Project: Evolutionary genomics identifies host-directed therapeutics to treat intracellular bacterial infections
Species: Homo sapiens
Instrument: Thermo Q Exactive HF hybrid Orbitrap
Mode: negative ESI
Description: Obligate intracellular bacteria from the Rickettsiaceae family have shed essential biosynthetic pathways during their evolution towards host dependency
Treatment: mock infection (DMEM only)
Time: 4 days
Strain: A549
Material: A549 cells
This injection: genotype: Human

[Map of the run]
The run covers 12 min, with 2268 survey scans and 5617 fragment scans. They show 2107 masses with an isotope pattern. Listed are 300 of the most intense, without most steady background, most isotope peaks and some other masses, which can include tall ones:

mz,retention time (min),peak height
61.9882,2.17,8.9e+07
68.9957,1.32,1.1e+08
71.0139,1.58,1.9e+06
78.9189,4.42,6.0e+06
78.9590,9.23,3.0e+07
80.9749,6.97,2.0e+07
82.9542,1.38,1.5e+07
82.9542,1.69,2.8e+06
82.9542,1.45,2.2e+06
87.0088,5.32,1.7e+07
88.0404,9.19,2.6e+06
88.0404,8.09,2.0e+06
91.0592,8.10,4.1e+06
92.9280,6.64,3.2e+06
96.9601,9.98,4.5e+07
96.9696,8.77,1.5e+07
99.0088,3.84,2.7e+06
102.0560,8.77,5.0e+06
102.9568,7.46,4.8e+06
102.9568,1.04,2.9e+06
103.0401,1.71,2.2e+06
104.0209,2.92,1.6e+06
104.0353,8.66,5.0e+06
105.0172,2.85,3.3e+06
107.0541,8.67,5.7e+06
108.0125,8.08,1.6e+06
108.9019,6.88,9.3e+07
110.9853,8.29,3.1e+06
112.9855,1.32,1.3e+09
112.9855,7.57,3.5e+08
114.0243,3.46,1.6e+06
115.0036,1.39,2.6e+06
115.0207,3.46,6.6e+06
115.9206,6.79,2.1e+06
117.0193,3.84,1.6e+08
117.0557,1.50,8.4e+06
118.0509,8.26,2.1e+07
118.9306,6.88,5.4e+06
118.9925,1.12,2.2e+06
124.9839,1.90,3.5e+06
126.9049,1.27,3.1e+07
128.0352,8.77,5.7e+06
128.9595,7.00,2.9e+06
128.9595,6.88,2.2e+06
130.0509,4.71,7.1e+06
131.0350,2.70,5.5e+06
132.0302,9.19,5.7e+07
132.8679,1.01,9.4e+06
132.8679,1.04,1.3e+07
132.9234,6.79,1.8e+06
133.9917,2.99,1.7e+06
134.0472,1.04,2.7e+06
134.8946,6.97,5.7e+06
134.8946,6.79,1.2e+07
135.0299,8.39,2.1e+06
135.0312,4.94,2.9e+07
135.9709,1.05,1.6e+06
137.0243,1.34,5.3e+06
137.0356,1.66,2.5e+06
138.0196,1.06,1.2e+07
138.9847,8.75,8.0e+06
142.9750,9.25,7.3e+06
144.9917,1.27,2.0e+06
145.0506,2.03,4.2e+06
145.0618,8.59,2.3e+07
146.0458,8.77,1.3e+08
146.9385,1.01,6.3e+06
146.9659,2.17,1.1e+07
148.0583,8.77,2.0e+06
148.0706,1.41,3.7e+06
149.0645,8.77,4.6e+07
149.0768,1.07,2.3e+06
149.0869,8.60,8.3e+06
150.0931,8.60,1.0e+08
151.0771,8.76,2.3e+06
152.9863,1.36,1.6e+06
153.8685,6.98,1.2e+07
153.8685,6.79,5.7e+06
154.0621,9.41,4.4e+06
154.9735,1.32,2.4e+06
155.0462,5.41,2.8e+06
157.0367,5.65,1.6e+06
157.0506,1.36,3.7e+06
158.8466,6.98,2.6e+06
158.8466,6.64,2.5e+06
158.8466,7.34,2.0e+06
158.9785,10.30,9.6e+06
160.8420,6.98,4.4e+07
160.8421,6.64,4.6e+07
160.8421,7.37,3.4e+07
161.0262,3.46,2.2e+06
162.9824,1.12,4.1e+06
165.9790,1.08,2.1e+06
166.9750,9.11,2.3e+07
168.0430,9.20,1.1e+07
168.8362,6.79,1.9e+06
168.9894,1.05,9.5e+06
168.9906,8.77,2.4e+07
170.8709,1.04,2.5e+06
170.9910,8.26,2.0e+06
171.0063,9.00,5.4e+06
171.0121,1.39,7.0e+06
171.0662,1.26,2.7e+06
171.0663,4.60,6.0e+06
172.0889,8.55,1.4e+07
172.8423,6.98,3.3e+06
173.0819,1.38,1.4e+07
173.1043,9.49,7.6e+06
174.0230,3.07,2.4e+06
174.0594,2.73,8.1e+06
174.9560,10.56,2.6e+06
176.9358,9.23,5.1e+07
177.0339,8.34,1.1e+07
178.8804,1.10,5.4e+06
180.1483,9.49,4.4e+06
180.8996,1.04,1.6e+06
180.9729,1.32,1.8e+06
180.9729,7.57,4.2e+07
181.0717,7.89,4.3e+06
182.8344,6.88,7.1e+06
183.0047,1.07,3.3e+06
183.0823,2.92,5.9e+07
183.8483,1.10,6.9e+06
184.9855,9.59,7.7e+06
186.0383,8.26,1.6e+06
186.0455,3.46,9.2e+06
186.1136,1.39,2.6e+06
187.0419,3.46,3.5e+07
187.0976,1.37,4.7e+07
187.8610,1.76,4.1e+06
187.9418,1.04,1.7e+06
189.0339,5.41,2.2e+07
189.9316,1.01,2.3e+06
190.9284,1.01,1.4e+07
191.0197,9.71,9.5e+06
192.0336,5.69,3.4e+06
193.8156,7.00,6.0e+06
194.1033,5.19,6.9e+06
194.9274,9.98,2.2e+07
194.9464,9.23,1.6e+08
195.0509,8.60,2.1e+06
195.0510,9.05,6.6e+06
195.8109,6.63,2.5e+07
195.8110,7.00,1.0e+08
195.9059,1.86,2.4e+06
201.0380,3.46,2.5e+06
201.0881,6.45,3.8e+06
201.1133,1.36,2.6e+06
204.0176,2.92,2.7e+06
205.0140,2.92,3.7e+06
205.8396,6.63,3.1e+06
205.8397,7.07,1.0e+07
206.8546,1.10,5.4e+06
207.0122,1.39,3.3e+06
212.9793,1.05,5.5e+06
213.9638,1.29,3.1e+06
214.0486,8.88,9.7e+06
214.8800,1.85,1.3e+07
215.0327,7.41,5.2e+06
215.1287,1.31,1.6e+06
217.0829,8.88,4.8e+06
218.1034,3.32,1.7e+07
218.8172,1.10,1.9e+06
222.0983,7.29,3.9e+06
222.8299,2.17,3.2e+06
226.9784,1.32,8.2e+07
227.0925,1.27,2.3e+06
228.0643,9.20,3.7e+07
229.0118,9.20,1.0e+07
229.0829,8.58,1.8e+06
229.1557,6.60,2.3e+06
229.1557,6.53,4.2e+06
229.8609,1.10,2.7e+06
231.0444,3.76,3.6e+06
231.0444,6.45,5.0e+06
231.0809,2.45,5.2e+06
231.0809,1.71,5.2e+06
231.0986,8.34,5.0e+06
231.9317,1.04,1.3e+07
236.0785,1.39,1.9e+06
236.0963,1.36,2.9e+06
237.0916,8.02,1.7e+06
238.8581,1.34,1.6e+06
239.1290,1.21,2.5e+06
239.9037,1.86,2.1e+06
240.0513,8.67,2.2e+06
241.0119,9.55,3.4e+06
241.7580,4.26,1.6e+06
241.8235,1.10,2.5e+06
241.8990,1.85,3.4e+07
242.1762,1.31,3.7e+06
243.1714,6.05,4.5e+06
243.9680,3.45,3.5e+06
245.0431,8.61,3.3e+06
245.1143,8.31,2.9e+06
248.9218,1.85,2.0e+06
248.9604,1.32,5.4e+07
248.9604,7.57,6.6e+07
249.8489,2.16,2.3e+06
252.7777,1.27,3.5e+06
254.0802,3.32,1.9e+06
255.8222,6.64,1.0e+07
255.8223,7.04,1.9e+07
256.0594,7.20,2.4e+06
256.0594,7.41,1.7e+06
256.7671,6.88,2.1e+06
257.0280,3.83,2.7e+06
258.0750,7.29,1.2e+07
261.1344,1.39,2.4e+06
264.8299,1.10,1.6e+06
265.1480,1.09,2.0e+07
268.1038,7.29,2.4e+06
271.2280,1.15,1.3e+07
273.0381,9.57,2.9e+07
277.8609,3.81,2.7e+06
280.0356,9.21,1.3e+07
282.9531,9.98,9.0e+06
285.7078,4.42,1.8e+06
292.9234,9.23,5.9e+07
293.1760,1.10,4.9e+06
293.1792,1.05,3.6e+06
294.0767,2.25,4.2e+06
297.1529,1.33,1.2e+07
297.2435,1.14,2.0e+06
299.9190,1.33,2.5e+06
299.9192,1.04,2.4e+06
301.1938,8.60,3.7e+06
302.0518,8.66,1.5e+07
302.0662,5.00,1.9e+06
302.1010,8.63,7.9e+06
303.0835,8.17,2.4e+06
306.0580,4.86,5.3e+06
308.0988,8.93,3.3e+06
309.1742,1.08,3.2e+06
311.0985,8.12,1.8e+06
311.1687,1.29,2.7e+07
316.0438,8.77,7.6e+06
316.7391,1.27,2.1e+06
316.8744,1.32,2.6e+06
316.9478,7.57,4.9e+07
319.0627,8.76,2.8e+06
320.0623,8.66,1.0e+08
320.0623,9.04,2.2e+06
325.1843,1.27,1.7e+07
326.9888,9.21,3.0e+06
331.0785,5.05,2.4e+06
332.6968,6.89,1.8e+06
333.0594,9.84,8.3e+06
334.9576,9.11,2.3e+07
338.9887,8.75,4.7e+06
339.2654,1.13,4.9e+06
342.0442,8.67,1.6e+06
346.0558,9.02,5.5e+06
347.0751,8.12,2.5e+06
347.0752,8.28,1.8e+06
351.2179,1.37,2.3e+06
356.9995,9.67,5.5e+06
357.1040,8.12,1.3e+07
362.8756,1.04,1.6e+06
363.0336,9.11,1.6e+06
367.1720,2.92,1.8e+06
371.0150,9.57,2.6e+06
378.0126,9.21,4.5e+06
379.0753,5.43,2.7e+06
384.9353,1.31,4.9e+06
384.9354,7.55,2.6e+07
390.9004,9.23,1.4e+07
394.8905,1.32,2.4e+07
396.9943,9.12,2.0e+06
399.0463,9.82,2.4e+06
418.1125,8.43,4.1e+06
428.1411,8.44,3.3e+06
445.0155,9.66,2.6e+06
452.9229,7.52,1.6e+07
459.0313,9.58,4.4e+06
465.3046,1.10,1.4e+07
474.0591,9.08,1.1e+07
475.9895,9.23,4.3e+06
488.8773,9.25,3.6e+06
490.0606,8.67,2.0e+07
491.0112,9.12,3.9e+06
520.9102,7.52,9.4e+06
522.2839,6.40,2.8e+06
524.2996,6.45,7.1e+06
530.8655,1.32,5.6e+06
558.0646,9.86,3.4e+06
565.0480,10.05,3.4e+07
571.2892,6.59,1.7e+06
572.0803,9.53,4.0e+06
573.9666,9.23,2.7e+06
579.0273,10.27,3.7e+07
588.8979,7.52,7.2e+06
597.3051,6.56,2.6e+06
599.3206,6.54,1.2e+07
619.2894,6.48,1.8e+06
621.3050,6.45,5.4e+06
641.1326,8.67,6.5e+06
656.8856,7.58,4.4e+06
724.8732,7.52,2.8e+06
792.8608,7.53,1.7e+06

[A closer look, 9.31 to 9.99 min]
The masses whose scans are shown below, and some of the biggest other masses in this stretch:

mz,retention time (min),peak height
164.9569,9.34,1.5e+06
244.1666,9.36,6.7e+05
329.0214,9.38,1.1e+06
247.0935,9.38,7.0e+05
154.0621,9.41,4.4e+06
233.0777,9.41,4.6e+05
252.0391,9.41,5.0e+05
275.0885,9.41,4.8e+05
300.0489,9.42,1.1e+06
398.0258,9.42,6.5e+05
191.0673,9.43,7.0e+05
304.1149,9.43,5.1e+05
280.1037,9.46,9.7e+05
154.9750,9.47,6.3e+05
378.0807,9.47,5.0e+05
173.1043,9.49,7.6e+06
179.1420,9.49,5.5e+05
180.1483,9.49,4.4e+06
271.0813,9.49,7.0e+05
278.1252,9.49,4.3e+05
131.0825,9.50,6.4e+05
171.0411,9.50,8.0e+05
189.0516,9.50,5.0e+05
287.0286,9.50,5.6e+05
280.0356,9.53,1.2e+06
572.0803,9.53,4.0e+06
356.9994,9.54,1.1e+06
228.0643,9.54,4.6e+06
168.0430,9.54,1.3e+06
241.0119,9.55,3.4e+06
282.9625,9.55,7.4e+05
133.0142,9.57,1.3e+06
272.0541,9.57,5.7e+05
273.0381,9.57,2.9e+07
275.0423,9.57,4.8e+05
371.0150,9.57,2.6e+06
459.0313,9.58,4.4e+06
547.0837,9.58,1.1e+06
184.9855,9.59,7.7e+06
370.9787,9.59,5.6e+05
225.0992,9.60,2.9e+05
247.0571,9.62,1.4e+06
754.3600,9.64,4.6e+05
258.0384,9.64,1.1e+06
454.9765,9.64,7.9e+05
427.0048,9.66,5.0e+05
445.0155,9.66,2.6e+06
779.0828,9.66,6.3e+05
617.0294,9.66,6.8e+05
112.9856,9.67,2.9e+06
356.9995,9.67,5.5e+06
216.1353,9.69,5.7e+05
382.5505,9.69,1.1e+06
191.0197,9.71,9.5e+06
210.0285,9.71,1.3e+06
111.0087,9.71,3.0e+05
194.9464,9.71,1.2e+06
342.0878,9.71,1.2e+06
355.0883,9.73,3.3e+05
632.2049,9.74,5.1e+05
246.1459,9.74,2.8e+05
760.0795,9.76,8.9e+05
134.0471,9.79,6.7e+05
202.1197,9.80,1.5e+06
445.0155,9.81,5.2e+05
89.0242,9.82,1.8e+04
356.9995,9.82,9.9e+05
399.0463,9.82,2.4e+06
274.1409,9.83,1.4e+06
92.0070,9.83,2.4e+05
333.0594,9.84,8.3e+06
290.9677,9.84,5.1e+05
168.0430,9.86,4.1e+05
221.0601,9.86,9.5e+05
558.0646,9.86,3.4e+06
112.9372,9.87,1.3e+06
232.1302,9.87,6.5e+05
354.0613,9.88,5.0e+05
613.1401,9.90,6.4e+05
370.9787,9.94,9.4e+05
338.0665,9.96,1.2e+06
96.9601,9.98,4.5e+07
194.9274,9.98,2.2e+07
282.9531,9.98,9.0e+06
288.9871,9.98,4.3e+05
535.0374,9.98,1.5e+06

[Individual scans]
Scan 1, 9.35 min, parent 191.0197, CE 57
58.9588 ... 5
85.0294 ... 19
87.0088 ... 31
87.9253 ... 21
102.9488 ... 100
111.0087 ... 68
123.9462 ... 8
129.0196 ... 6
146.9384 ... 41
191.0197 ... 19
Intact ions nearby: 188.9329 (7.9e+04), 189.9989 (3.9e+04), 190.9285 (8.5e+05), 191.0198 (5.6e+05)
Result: Likely formula C6H8O7 ([M-H]-, ion C6H7O7-). Much of the strong signal is not assigned to this ion. The spectrum may be mixed.

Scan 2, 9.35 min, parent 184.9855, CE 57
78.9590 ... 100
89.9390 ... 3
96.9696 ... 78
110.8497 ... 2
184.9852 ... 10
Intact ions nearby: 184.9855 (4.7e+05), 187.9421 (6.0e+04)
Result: Likely formula C3H7O7P ([M-H]-, ion C3H6O7P-). Estimated probability 0.98.
Possible structures for C3H7O7P [M-H]- (probability):
3-phosphoglyceric acid, O=C(O)C(O)COP(=O)(O)O (6%)
2-phosphoglyceric acid, O=C(O)C(CO)OP(=O)(O)O (6%)
other (88%)
Fragment ions:
78.9590 O3P- (loss of C3H6O4)
96.9696 H2O4P- (loss of C3H4O3)
184.9852 C3H6O7P- precursor

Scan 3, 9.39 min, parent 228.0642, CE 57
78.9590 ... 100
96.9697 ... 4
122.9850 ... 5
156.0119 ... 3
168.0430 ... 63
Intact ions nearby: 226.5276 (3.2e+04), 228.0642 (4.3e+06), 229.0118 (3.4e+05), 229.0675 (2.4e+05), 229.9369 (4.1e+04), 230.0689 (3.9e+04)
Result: Ion formula C6H15NO6P-; adduct and structure open. Estimated probability 1.00.
Fragment ions:
78.9590 O3P- (loss of C6H15NO3)
122.9850 C2H4O4P- (loss of C4H11NO2)
168.0430 C4H11NO4P- (loss of C2H4O2)

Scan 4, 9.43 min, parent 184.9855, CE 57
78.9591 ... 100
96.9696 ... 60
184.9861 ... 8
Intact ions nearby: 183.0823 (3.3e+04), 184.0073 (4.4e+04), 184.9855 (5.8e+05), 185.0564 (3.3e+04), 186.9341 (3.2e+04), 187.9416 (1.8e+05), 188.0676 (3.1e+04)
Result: Likely formula C3H7O7P ([M-H]-, ion C3H6O7P-). Estimated probability 0.99.
Fragment ions:
78.9591 O3P- (loss of C3H6O4)
96.9696 H2O4P- (loss of C3H4O3)
184.9861 C3H6O7P- precursor

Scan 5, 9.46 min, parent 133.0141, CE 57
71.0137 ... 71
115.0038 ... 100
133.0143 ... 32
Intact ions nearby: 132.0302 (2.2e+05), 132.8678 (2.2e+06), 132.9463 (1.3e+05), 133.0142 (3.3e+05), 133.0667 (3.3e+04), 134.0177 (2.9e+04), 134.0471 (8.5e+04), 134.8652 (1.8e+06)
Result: Ion formula C4H5O5-; adduct and structure open. Estimated probability 1.00.
Fragment ions:
71.0137 C3H3O2- (loss of CH2O3)
115.0038 C4H3O4- (loss of H2O)
133.0143 C4H5O5- precursor

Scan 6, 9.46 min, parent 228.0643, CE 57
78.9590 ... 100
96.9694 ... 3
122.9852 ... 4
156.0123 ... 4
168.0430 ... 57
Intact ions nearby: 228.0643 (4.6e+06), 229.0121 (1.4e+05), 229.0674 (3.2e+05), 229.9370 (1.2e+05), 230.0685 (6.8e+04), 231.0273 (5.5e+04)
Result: Ion formula C6H15NO6P-; adduct and structure open. Estimated probability 1.00.
Fragment ions:
78.9590 O3P- (loss of C6H15NO3)
168.0430 C4H11NO4P- (loss of C2H4O2)

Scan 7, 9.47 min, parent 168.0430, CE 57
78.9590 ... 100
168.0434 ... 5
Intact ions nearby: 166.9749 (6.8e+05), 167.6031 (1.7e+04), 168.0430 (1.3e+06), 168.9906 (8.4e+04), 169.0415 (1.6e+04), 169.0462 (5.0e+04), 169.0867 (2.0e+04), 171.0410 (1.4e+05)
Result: Likely formula C4H12NO4P ([M-H]-, ion C4H11NO4P-). Estimated probability 1.00. Class: Organic phosphoric acids and derivatives.
Possible structures for C4H12NO4P [M-H]- (probability):
Demanyl phosphate, CN(C)CCOP(=O)(O)O (46%)
2-(ethylamino)ethyl dihydrogen phosphate, CCNCCOP(=O)(O)O (9%)
(2-amino-2-methylpropyl) dihydrogen phosphate, CC(C)(N)COP(=O)(O)O (3%)
other (42%)
Fragment ions:
78.9590 O3P- (loss of C4H11NO)
168.0434 C4H11NO4P- precursor

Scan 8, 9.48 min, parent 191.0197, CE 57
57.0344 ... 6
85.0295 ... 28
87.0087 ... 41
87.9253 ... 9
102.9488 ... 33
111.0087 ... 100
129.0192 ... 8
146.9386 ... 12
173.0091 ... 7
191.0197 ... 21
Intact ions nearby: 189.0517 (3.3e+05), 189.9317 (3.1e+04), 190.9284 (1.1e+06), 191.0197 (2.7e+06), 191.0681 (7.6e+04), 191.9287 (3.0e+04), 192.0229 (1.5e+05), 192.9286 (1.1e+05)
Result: C6H8O7, seen as [M-H]-. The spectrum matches Citric acid, O=C(O)CC(O)(CC(=O)O)C(=O)O (MSI level 2).
Fragment ions:
57.0344 C3H5O- (loss of C3H2O6)
85.0295 C4H5O2- (loss of C2H2O5)
87.0087 C3H3O3- (loss of C3H4O4)
111.0087 C5H3O3- (loss of CH4O4)
129.0192 C5H5O4- (loss of CH2O3)
173.0091 C6H5O6- (loss of H2O)
191.0197 C6H7O7- precursor

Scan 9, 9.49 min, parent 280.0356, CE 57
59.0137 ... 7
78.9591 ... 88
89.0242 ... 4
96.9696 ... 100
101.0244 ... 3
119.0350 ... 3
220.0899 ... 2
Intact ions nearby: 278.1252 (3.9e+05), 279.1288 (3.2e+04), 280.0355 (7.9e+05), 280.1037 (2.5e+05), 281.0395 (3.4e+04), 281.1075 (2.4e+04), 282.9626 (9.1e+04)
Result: Level 4: C5H16NO8P2-.
Fragment ions:
59.0137 C2H3O2-
78.9591 O3P-
89.0242 C3H5O3-
96.9696 H2O4P- (loss of C5H14NO4P)

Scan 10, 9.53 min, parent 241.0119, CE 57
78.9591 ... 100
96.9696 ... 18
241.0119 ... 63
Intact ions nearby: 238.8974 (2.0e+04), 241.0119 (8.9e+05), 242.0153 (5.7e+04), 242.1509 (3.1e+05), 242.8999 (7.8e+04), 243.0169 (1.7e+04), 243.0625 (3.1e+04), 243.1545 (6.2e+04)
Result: Likely formula C6H11O8P ([M-H]-, ion C6H10O8P-). Estimated probability 0.98.
Possible structures for C6H11O8P [M-H]- (probability):
Inositol cyclic phosphate, O=P1(O)OC2C(O)C(O)C(O)C(O)C2O1 (41%)
O=C1COP(=O)(O)OCC(O)C(O)C1O (4%)
O=P1(O)OC2OC(C(O)CO)C(O)C2O1 (3%)
other (52%)
Fragment ions:
78.9591 O3P- (loss of C6H10O5)
96.9696 H2O4P- (loss of C6H8O4)
241.0119 C6H10O8P- precursor

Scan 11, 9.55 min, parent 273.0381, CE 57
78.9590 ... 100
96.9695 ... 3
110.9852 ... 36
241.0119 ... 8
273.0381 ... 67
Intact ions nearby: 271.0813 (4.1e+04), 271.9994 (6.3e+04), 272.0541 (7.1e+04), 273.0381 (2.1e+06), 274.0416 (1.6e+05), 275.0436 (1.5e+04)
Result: Likely formula C7H15O9P ([M-H]-, ion C7H14O9P-). Estimated probability 1.00.
Possible structures for C7H15O9P [M-H]- (probability):
COP(=O)(O)OC1C(O)C(O)C(O)C(O)C1O (48%)
COP(=O)(O)OC1OC(CO)C(O)C(O)C1O (9%)
COC1C(O)C(O)C(O)C(O)C1OP(=O)(O)O (4%)
other (39%)
Fragment ions:
78.9590 O3P- (loss of C7H14O6)
110.9852 CH4O4P- (loss of C6H10O5)
241.0119 C6H10O8P- (loss of CH4O)
273.0381 C7H14O9P- precursor

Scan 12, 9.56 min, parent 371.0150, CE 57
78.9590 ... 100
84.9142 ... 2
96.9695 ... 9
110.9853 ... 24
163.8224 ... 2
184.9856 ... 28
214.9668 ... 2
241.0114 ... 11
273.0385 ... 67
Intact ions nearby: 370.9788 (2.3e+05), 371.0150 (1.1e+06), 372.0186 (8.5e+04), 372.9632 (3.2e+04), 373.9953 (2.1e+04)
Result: Likely formula C7H18O13P2 ([M-H]-, ion C7H17O13P2-). Estimated probability 0.72.
Fragment ions:
78.9590 O3P-
96.9695 H2O4P-
110.9853 CH4O4P-
184.9856 C3H6O7P- (loss of C4H11O6P)
241.0114 C6H10O8P-
273.0385 C7H14O9P- (loss of H3PO4)

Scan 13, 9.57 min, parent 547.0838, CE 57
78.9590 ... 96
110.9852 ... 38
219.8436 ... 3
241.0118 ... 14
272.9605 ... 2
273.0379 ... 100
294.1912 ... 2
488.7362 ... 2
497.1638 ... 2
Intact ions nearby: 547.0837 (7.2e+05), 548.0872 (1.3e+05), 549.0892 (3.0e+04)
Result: Appears at about the same time as scan 11, and the two masses fit one molecule, C7H15O9P, as [M-H]- there and [2M-H]- here. That would make the ion C14H29O18P2-.
Fragment ions:
78.9590 O3P-
110.9852 CH4O4P-
241.0118 C6H10O8P-
273.0379 C7H14O9P-

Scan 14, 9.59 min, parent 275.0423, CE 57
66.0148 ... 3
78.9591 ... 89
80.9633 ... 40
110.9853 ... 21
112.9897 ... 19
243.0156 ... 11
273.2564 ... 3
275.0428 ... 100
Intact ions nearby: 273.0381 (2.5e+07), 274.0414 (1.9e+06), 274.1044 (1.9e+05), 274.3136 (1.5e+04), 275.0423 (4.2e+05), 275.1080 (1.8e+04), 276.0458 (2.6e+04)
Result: Reads as inorganic or metal-containing ion. Estimated probability 0.65.

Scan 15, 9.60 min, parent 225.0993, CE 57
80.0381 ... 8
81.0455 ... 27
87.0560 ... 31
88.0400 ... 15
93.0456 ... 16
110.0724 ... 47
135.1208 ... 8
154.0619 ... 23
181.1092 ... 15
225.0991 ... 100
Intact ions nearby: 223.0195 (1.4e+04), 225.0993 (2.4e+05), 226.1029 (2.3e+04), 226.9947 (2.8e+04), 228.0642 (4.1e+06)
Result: Likely formula C9H14N4O3 ([M-H]-, ion C9H13N4O3-). Estimated probability 0.98. Class: Carboxylic acids and derivatives.
Possible structures for C9H14N4O3 [M-H]- (probability):
Alanylhistidine, CC(N)C(=O)NC(Cc1cnc[nH]1)C(=O)O (42%)
Carnosine, NCCC(=O)NC(Cc1cnc[nH]1)C(=O)O (34%)
other (24%)
Fragment ions:
80.0381 C4H4N2-•
81.0455 C4H5N2- (loss of C5H8N2O3)
87.0560 C3H7N2O- (loss of C6H6N2O2)
88.0400 C3H6NO2- (loss of C6H7N3O)
93.0456 C5H5N2- (loss of C4H8N2O3)
110.0724 C5H8N3- (loss of C4H5NO3)
154.0619 C6H8N3O2- (loss of C3H5NO)
181.1092 C8H13N4O- (loss of CO2)
225.0991 C9H13N4O3- precursor

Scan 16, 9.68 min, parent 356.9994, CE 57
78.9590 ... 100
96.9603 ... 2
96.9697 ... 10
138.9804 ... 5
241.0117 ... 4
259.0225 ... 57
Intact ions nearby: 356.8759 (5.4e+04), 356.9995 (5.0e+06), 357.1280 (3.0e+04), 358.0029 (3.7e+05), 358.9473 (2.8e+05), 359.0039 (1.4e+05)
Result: Likely formula C6H16O13P2 ([M-H]-, ion C6H15O13P2-). Estimated probability 0.91.
Possible structures for C6H16O13P2 [M-H]- (probability):
O=P(O)(O)OCC(O)C(O)C(O)C(O)C(O)OP(=O)(O)O (in silico) (14%)
O=P(O)(O)OCC(O)C(O)C(O)C(O)(O)COP(=O)(O)O (in silico) (3%)
other (83%)
Fragment ions:
78.9590 O3P-
96.9697 H2O4P-
138.9804 C2H4O5P-
259.0225 C6H12O9P- (loss of H3PO4)

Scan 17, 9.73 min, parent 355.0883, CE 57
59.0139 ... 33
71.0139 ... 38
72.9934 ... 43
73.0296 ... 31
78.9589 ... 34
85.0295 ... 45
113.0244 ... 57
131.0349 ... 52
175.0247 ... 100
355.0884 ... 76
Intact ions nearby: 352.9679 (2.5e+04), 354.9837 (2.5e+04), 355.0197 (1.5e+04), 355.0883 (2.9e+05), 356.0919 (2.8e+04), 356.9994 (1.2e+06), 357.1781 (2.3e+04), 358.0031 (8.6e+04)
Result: Likely formula C12H20O12 ([M-H]-, ion C12H19O12-). Estimated probability 0.97.
Fragment ions:
59.0139 C2H3O2-
71.0139 C3H3O2-
72.9934 C2HO3-
73.0296 C3H5O2-
85.0295 C4H5O2-
113.0244 C5H5O3-
131.0349 C5H7O4-
175.0247 C6H7O6- (loss of C6H12O6)
355.0884 C12H19O12- precursor

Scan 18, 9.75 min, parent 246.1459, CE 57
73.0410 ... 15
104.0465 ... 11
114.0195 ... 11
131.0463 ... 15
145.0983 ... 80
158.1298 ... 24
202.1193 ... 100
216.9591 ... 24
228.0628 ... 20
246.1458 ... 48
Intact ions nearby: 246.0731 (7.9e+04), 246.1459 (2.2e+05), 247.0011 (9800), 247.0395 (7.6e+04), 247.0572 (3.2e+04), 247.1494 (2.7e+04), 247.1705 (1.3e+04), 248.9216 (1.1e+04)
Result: Best formula C10H21N3O4 as [M-H]-; not identified further.
Fragment ions:
73.0410 C2H5N2O- (loss of C8H15NO3)
114.0195 C4H4NO3- (loss of C6H16N2O)
131.0463 C4H7N2O3- (loss of C6H13NO)
145.0983 C6H13N2O2- (loss of C4H7NO2)
158.1298 C7H16N3O- (loss of C3H4O3)
202.1193 C8H16N3O3- (loss of C2H4O)
246.1458 C10H20N3O4- precursor

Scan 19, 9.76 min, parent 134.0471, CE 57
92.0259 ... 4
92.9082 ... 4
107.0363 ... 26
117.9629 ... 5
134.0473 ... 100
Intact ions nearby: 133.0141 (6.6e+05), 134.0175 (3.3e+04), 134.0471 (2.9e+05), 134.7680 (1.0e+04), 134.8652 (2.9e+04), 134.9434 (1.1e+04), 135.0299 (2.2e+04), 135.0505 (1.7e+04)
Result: Ion formula C5H4N5-; adduct and structure open. May be an in-source fragment. Estimated probability 1.00.
Fragment ions:
92.0259 C4H2N3- (loss of CH2N2)
107.0363 C4H3N4- (loss of HCN)
134.0473 C5H4N5- precursor

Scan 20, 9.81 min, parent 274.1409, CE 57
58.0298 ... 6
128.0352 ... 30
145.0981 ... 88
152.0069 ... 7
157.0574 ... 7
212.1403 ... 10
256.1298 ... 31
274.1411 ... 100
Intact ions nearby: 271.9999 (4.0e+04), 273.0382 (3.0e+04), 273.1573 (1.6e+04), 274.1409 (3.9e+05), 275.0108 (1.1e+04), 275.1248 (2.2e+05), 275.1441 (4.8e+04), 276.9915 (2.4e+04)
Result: Ion formula C11H20N3O5-; adduct and structure open. Estimated probability 1.00. Class: Carboxylic acids and derivatives.
Fragment ions:
58.0298 C2H4NO-
128.0352 C5H6NO3- (loss of C6H14N2O2)
145.0981 C6H13N2O2- (loss of C5H7NO3)
212.1403 C10H18N3O2- (loss of CH2O3)
256.1298 C11H18N3O4- (loss of H2O)
274.1411 C11H20N3O5- precursor

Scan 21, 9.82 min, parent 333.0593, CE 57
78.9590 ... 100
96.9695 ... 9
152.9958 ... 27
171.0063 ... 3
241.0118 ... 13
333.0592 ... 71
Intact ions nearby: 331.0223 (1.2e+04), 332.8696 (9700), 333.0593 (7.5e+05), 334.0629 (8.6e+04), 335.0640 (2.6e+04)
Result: Ion formula C9H18O11P-; adduct and structure open. Estimated probability 1.00.
Fragment ions:
78.9590 O3P-
96.9695 H2O4P-
152.9958 C3H6O5P- (loss of C6H12O6)
241.0118 C6H10O8P- (loss of C3H8O3)
333.0592 C9H18O11P- precursor

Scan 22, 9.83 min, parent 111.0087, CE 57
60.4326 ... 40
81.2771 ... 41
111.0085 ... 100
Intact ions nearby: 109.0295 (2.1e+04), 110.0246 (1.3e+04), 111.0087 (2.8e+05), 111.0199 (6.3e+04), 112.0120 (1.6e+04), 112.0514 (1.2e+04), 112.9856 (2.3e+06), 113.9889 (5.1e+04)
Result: Ion formula C5H3O3-; adduct and structure open. This scan alone may not settle the call.

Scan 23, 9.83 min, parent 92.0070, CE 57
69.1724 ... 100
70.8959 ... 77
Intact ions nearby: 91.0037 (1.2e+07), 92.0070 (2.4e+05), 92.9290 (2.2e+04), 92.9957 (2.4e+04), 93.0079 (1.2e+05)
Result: Best ion formula, uncertain: C2H3O4-. What was isolated is the M+1 isotope of that ion.

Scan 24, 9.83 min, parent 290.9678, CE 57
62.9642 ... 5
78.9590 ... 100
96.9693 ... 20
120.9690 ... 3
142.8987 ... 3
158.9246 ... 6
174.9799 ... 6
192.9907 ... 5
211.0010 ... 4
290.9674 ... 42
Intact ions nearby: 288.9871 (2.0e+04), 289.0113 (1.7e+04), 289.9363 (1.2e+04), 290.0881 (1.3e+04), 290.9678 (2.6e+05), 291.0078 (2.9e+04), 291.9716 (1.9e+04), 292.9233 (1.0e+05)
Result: Likely formula C5H10O10P2 ([M-H]-, ion C5H9O10P2-). Estimated probability 0.87.
Possible structures for C5H10O10P2 [M-H]- (probability):
5-phospho-ribose cyclic-1,2-phosphate, O=P(O)(O)OCC1OC2OP(=O)(O)OC2C1O (17%)
O=C1COP(=O)(O)OP(=O)(O)OCC(O)C1O (5%)
other (78%)
Fragment ions:
78.9590 O3P-
96.9693 H2O4P- (loss of C5H7O6P)
192.9907 C5H6O6P- (loss of H3PO4)
211.0010 C5H8O7P- (loss of HPO3)
290.9674 C5H9O10P2- precursor

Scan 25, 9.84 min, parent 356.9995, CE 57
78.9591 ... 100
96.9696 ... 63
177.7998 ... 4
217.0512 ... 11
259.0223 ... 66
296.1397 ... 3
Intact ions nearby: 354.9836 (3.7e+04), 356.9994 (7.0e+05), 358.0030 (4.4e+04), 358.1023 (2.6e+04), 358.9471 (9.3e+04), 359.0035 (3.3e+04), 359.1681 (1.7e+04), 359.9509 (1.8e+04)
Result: Ion formula C6H15O13P2-; adduct and structure open. Estimated probability 0.99.
Fragment ions:
78.9591 O3P-
96.9696 H2O4P-
259.0223 C6H12O9P- (loss of H3PO4)

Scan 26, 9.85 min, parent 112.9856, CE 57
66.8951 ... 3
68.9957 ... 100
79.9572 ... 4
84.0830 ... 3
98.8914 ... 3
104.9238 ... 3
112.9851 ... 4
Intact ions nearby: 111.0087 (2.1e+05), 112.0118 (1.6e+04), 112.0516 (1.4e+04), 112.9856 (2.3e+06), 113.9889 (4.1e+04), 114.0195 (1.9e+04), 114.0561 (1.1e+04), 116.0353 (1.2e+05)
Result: Likely formula C2HF3O2 ([M-H]-, ion C2F3O2-). Estimated probability 0.99. Class: Carboxylic acids and derivatives.
Possible structures for C2HF3O2 [M-H]- (probability):
Trifluoroacetic acid, O=C(O)C(F)(F)F (50%)
2,2-difluoro-2-hydroxyacetyl fluoride, O=C(F)C(O)(F)F (9%)
3,3,4-trifluorodioxetane, FC1OOC1(F)F (4%)
other (37%)
Fragment ions:
68.9957 CF3- (loss of CO2)
112.9851 C2F3O2- precursor

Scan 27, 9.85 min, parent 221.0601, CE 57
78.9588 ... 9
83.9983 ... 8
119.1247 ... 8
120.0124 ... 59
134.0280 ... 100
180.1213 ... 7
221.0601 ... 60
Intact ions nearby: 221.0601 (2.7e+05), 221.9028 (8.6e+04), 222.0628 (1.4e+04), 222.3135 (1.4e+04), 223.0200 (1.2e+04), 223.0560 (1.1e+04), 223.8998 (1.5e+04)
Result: [M-H]- of C7H14N2O4S; probably Cystathionine, NC(CCSCC(N)C(=O)O)C(=O)O or a near isomer. Estimated probability 0.82. Class: Carboxylic acids and derivatives.
Possible structures for C7H14N2O4S [M-H]- (probability):
Cystathionine, NC(CCSCC(N)C(=O)O)C(=O)O (29%)
other (71%)
Fragment ions:
120.0124 C3H6NO2S- (loss of C4H7NO2)
134.0280 C4H8NO2S- (loss of C3H5NO2)
221.0601 C7H13N2O4S- precursor

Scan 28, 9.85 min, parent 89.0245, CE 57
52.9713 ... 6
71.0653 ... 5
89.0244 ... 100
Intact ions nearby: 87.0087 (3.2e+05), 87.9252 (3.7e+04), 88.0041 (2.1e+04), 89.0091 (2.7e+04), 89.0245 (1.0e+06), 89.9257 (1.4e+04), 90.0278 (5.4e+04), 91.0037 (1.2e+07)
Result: Ion formula C3H5O3-; adduct and structure open. This scan alone may not settle the call.

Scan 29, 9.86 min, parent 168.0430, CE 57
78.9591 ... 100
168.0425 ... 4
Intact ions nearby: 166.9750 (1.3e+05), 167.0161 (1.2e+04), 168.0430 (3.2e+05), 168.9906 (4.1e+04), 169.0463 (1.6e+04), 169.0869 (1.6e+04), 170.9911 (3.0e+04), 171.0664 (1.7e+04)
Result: Likely formula C4H12NO4P ([M-H]-, ion C4H11NO4P-). Estimated probability 0.97.
Possible structures for C4H12NO4P [M-H]- (probability):
Demanyl phosphate, CN(C)CCOP(=O)(O)O (33%)
3-aminobutan-2-yl dihydrogen phosphate, CC(N)C(C)OP(=O)(O)O (7%)
(2-amino-2-methylpropyl) dihydrogen phosphate, CC(C)(N)COP(=O)(O)O (5%)
2-aminoethyl ethyl hydrogen phosphate, CCOP(=O)(O)OCCN (in silico) (3%)
other (52%)
Fragment ions:
78.9591 O3P- (loss of C4H11NO)
168.0425 C4H11NO4P- precursor

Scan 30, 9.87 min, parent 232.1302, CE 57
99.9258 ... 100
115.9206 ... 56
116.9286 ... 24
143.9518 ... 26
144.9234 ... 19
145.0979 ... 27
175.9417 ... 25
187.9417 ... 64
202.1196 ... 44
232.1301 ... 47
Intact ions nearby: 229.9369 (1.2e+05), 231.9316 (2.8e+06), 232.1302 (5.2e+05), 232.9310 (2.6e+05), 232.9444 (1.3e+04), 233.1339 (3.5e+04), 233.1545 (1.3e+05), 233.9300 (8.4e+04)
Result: Ion formula C9H18N3O4-; adduct and structure open. Much of the strong signal is not assigned to this ion. The spectrum may be mixed.

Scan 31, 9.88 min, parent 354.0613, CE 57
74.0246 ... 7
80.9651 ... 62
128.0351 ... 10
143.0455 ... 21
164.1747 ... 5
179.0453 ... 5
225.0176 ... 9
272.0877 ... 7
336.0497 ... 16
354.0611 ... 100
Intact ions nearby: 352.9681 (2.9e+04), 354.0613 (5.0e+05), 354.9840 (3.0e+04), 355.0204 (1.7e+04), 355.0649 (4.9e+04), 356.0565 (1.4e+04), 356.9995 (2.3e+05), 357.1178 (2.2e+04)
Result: [M-H]- of C10H17N3O9S; a weak lead is Glutathionesulfonic acid, NC(CCC(=O)NC(CS(=O)(=O)O)C(=O)NCC(=O)O)C(=O)O or something close to it. Estimated probability 0.65. Class: Carboxylic acids and derivatives.
Fragment ions:
74.0246 C2H4NO2-
80.9651 HO3S-
128.0351 C5H6NO3-
143.0455 C5H7N2O3-
179.0453 C8H7N2O3-
225.0176 C5H9N2O6S- (loss of C5H7NO3)
336.0497 C10H14N3O8S- (loss of H2O)
354.0611 C10H16N3O9S- precursor

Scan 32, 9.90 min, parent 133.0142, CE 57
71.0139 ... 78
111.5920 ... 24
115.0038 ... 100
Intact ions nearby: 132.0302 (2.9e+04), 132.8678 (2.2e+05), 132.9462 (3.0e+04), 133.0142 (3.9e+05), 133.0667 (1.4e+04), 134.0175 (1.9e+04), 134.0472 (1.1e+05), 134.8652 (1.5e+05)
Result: Ion formula C4H5O5-; adduct and structure open. Estimated probability 1.00.
Fragment ions:
71.0139 C3H3O2- (loss of CH2O3)
115.0038 C4H3O4- (loss of H2O)

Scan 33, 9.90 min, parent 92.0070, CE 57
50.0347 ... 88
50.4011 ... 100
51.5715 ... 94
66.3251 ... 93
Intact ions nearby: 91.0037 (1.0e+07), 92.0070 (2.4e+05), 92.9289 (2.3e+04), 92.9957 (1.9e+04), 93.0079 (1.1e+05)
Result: Best ion formula, uncertain: C2H3O4-. What was isolated is the M+1 isotope of that ion.

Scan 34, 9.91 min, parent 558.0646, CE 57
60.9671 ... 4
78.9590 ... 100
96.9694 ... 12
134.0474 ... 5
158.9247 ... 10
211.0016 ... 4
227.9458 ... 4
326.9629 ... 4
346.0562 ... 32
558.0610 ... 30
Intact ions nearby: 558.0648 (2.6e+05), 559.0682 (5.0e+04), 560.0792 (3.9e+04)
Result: Putatively Adenosine 5'-diphosphoribose (C15H23N5O14P2, [M-H]-): P(=O)(O)(OCC1OC(O)C(O)C1O)OP(=O)(O)OCC1OC(n2cnc3c(N)ncnc32)C(O)C1O The isomer Nc1ncnc2c1ncn2C1OC(COP(=O)(O)OP(=O)(O)OCC(O)C(O)C(O)C=O)C(O)C1O fits about as well. (Nucleosides, nucleotides, and analogues / Purine nucleotides).
Fragment ions:
78.9590 O3P-
96.9694 H2O4P-
134.0474 C5H4N5-
346.0562 C10H13N5O7P-
558.0610 C15H22N5O14P2- precursor

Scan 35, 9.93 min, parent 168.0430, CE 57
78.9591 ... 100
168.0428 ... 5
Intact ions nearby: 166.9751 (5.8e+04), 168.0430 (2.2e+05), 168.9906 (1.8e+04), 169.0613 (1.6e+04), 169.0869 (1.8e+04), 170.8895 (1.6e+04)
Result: Likely formula C4H12NO4P ([M-H]-, ion C4H11NO4P-). This scan alone may not settle the call. Estimated probability 0.87.
Possible structures for C4H12NO4P [M-H]- (probability):
Demanyl phosphate, CN(C)CCOP(=O)(O)O (31%)
(2-amino-2-methylpropyl) dihydrogen phosphate, CC(C)(N)COP(=O)(O)O (5%)
other (64%)
Fragment ions:
78.9591 O3P- (loss of C4H11NO)
168.0428 C4H11NO4P- precursor

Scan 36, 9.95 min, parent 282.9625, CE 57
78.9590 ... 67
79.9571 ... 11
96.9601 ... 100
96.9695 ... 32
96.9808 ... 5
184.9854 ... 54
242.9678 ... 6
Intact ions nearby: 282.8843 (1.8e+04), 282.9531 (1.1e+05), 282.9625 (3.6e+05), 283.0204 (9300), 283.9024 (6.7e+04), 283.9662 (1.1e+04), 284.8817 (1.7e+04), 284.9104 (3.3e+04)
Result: Reads as inorganic or metal-containing ion. Estimated probability 0.80.

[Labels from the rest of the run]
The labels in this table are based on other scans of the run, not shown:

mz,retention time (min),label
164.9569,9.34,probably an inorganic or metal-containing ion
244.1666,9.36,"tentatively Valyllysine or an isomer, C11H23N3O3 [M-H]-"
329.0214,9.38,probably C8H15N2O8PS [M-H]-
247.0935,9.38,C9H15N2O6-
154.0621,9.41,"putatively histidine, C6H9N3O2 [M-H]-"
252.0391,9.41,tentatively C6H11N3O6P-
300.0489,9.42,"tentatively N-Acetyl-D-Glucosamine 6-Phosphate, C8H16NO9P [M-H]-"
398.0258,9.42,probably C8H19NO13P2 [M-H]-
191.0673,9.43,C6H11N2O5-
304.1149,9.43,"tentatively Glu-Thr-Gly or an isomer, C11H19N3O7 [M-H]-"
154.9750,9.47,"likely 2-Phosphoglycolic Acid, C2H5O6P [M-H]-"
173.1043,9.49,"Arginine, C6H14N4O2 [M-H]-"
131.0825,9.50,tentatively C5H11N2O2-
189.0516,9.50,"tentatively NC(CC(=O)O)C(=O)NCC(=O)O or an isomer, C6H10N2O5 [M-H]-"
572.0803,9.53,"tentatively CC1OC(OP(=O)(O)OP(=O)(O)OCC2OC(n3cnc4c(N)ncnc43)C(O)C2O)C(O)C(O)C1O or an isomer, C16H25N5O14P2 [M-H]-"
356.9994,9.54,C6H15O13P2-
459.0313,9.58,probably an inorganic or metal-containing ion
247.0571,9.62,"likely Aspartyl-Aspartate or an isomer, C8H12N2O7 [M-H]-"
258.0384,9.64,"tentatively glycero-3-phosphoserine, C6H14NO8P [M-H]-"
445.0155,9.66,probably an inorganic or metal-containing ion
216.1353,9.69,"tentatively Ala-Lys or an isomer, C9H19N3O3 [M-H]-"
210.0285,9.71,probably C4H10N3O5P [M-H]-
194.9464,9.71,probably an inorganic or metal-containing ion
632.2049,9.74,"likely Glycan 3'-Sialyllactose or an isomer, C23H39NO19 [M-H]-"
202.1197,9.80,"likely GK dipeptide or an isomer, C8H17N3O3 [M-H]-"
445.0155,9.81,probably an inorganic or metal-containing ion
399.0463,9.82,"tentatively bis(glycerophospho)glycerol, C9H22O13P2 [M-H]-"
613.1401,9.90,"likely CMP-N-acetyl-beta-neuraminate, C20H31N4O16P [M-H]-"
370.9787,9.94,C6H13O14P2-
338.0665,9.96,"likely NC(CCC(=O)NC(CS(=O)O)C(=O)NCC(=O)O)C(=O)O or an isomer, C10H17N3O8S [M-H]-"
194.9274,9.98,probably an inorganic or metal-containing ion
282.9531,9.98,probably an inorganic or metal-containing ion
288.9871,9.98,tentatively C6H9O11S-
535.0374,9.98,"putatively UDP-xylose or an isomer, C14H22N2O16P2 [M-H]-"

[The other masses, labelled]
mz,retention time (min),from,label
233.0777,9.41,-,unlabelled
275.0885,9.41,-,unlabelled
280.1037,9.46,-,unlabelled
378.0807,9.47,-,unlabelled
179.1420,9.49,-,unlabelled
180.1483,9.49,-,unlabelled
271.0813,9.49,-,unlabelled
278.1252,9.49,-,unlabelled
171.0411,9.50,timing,probably [M-H-H2O]- of the molecule that gives 189.0516 (tentatively NC(CC(=O)O)C(=O)NCC(=O)O or an isomer)
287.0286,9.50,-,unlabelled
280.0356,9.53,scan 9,C5H16NO8P2-
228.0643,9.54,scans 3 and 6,C6H15NO6P-
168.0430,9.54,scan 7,probably C4H12NO4P [M-H]-
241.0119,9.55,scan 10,probably C6H11O8P [M-H]-
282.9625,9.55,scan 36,probably an inorganic or metal-containing ion
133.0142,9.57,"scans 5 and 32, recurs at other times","C4H5O5- (perhaps background, or a peak's tail)"
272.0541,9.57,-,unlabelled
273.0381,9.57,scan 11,probably C7H15O9P [M-H]-
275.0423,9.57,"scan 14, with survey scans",probably an isotope peak of 273.0381
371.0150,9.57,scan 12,probably C7H18O13P2 [M-H]-
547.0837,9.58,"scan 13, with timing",probably [2M-H]- of the molecule that gives 273.0381 (C7H15O9P)
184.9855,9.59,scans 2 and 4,probably C3H7O7P [M-H]-
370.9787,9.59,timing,probably [2M-H]- of the molecule that gives 184.9855 (C3H7O7P)
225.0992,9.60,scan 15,probably C9H14N4O3 [M-H]-
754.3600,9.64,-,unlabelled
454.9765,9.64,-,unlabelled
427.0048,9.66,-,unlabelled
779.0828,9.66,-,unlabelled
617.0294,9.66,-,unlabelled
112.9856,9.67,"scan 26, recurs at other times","probably C2HF3O2 [M-H]- (perhaps background, or a peak's tail)"
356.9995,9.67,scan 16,probably C6H16O13P2 [M-H]-
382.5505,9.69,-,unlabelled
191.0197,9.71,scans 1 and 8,"putatively Citric acid, C6H8O7 [M-H]-"
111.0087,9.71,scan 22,probably C5H3O3-
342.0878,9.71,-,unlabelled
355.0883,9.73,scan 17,probably C12H20O12 [M-H]-
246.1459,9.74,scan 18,probably C10H21N3O4 [M-H]-
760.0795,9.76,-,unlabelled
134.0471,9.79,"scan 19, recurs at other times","C5H4N5- (perhaps background, or a peak's tail)"
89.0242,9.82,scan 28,probably C3H5O3-
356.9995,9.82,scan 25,C6H15O13P2-
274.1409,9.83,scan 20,C11H20N3O5-
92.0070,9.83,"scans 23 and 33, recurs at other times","perhaps an isotope peak of C2H3O4- (perhaps background, or a peak's tail)"
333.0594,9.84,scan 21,C9H18O11P-
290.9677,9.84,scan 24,probably C5H10O10P2 [M-H]-
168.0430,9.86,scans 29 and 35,probably C4H12NO4P [M-H]-
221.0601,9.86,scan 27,"likely Cystathionine or an isomer, C7H14N2O4S [M-H]-"
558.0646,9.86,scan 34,"putatively Adenosine 5'-diphosphoribose or an isomer, C15H23N5O14P2 [M-H]-"
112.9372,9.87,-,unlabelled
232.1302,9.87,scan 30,probably C9H18N3O4- (the spectrum may be mixed)
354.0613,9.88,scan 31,"tentatively Glutathionesulfonic acid or an isomer, C10H17N3O9S [M-H]-"
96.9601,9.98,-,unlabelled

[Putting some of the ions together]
- At 9.50 min, 2 masses probably come from one molecule, tentatively NC(CC(=O)O)C(=O)NCC(=O)O or an isomer (C6H10N2O5): 189.0516 [M-H]- and 171.0411 [M-H-H2O]-.
- At 9.57 min, 2 masses probably come from one molecule, C7H15O9P: 273.0381 [M-H]- and 547.0837 [2M-H]-.
- At 9.59 min, 2 masses probably come from one molecule, C3H7O7P: 184.9855 [M-H]- and 370.9787 [2M-H]-.